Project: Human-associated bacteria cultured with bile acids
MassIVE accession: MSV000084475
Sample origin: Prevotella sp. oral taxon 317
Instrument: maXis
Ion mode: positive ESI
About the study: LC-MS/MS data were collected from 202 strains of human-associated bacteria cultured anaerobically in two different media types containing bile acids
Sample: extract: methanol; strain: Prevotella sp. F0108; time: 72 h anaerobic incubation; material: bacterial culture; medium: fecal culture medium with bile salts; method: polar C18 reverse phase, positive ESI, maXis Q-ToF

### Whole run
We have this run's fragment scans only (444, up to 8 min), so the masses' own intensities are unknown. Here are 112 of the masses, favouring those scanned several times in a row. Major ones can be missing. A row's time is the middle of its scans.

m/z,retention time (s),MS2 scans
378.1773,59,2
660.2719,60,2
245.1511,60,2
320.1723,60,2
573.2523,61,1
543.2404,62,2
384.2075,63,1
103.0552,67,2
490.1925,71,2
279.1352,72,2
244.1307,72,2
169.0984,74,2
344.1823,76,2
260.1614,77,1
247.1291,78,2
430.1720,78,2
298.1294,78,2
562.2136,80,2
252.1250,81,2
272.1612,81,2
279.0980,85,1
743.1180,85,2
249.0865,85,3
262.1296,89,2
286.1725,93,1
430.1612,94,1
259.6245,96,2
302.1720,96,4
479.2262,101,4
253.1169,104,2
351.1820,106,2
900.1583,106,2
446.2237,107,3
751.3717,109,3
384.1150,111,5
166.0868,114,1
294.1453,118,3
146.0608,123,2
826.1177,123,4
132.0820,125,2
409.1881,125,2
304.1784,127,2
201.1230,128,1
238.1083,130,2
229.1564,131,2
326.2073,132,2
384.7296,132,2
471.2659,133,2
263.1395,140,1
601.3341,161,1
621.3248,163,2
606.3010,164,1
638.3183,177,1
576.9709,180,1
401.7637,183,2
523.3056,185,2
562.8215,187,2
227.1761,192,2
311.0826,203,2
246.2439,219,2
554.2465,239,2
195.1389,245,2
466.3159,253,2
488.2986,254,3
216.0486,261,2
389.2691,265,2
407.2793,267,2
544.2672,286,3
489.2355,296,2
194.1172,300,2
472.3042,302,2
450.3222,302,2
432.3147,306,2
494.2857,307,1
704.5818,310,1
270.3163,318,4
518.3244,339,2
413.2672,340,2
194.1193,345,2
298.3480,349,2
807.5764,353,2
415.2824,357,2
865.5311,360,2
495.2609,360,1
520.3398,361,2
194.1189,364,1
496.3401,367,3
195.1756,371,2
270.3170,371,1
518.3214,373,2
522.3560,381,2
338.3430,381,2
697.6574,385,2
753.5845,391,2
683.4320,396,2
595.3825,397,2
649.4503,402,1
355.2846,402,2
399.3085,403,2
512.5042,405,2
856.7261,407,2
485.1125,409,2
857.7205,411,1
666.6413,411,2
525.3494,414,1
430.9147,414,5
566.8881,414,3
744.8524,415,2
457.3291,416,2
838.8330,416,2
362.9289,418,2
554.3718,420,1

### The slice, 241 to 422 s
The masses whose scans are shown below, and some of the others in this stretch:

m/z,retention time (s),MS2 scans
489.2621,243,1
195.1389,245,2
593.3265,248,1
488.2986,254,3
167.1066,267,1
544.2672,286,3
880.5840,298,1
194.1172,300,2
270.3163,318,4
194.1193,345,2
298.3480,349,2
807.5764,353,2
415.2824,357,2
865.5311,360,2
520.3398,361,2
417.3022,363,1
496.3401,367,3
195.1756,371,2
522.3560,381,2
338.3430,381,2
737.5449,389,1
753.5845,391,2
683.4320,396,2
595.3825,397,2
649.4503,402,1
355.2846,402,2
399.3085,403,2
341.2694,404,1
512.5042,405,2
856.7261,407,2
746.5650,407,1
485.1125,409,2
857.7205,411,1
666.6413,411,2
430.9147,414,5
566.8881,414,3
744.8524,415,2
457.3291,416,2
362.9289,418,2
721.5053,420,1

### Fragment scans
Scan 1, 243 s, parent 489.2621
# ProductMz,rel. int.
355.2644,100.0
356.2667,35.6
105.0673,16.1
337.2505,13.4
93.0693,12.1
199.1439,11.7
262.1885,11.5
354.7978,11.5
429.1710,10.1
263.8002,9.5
No confident match or formula.

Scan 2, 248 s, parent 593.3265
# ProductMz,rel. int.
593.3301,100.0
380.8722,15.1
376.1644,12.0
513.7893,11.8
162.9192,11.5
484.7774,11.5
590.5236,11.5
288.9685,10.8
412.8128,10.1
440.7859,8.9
Ion formula probably C30H50NaO10+. Another ion of the same compound would help confirm this.

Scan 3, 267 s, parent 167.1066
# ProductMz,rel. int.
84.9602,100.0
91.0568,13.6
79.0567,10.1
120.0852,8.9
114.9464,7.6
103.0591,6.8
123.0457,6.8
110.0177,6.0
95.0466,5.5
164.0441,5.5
C10H15O2+; most likely C10H14O2 as [M+H]+. No structure assigned. Some main peaks are unassigned, so the spectrum may be mixed.

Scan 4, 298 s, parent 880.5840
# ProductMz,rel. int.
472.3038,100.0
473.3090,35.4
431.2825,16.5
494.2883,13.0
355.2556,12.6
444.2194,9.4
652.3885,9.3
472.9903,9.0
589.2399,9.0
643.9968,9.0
No annotation.

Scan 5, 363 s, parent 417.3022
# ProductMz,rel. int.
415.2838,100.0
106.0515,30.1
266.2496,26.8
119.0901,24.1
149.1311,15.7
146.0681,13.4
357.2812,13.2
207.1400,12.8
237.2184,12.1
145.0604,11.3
Fragments with one fitting formula: 106.0515 C3H8NO3+.

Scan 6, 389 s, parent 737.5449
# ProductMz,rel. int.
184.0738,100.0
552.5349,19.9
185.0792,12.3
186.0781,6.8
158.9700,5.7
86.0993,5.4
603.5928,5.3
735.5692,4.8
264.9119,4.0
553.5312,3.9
C38H78N2O9P+; most likely C38H74NO9P as [M+NH4]+. No structure assigned. Confidence 0.85. Class: Glycerophospholipids.
Annotated peaks:
  184.0738: C5H15NO4P+
  158.9700: CH4O7P+

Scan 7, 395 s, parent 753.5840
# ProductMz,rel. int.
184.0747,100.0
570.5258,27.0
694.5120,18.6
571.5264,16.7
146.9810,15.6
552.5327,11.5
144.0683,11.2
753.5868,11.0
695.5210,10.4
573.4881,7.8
Ion formula probably C41H83N2NaO6P+. This scan alone may not settle the call. Confidence 0.66.

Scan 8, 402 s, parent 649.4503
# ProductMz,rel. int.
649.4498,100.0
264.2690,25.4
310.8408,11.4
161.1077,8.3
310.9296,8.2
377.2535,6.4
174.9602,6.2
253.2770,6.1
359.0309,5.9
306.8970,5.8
Fragments with one fitting formula: 161.1077 C10H13N2+.

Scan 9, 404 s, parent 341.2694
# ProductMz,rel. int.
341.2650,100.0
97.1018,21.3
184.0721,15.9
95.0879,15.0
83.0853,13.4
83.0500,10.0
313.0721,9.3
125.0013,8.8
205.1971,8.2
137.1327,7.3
Fragments with one fitting formula: 137.1327 C10H17+, 97.1018 C7H13+, 83.0853 C6H11+, 83.0500 C5H7O+.

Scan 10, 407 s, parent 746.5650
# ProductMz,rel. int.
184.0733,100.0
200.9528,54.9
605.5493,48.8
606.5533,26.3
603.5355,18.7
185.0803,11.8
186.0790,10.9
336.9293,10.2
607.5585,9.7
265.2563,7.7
Ion formula C41H81NO8P+; adduct and structure open. This scan alone may not settle the call. Confidence 0.95.
Annotated peaks:
  603.5355: C39H71O4+

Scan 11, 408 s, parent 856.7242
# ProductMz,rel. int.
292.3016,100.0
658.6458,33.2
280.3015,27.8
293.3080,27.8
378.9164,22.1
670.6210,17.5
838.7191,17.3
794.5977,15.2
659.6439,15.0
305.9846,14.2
Probably HexCer 44:1;O3, C50H97NO9, as [M+H]+. Confidence 0.76.
Annotated peaks:
  838.7191: C50H96NO8+ loss of H2O
  659.6439: C47H81N+•
  658.6458: C48H82+•
  292.3016: C20H38N+
  280.3015: C19H38N+

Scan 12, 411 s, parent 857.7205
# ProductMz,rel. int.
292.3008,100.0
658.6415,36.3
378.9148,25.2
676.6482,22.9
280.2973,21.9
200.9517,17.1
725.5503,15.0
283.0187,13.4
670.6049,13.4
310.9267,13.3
A weak lead: HexCer 43:2;O3, C49H93NO9, [M+NH4]+. Confidence 0.66.
Annotated peaks:
  676.6482: C47H82NO+
  670.6049: C40H80NO6+ loss of C9H17NO3
  658.6415: C40H84NO5+ loss of C9H13NO4
  292.3008: C20H38N+

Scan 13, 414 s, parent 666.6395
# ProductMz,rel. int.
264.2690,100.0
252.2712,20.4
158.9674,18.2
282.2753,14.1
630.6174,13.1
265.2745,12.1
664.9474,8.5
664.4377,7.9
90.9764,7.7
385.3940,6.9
Probably Cer 42:1;O3, C42H83NO4, as [M+H]+. Confidence 0.76.
Annotated peaks:
  264.2690: C18H34N+
  252.2712: C17H34N+

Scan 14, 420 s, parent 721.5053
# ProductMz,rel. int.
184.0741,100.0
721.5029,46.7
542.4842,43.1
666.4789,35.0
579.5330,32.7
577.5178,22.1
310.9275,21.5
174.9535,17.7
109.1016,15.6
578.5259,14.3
Fragments with one fitting formula: 109.1016 C8H13+.

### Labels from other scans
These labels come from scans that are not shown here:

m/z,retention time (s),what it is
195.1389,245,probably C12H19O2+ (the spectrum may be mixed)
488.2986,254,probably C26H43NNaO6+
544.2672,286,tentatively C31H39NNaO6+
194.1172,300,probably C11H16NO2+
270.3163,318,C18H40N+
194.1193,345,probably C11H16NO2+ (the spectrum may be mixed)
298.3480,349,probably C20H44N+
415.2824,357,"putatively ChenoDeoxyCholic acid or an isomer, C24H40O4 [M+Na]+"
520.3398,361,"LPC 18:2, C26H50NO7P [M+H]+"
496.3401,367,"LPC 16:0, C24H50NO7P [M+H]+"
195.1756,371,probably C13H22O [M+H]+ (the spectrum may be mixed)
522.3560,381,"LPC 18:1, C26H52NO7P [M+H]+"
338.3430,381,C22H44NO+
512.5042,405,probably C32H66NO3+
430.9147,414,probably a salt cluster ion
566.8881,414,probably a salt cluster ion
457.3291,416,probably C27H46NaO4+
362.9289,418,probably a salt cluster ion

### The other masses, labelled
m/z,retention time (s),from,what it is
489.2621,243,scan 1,unlabelled
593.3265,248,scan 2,tentatively C30H50NaO10+
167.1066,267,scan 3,probably C10H14O2 [M+H]+ (the spectrum may be mixed)
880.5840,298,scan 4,unlabelled
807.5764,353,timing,probably [2M+Na]+ of the molecule that gives 415.2824 (putatively ChenoDeoxyCholic acid or an isomer)
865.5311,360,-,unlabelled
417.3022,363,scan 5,unlabelled
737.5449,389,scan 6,probably C38H74NO9P [M+NH4]+
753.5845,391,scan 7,tentatively C41H83N2NaO6P+
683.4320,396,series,"likely an ethoxylated polymer, in a series with steps of C2H4O"
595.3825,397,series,"likely an ethoxylated polymer, in a series with steps of C2H4O"
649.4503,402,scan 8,unlabelled
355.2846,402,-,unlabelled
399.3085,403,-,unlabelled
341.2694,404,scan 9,unlabelled
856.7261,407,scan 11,"likely HexCer 44:1;O3, C50H97NO9 [M+H]+"
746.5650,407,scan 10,probably C41H81NO8P+
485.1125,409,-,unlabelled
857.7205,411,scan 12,"tentatively HexCer 43:2;O3, C49H93NO9 [M+NH4]+"
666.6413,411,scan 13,"likely Cer 42:1;O3, C42H83NO4 [M+H]+"
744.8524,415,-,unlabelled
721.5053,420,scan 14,unlabelled

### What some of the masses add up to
- At 357 s, 2 masses probably come from one molecule, putatively ChenoDeoxyCholic acid or an isomer (C24H40O4): 415.2824 [M+Na]+ and 807.5764 [2M+Na]+.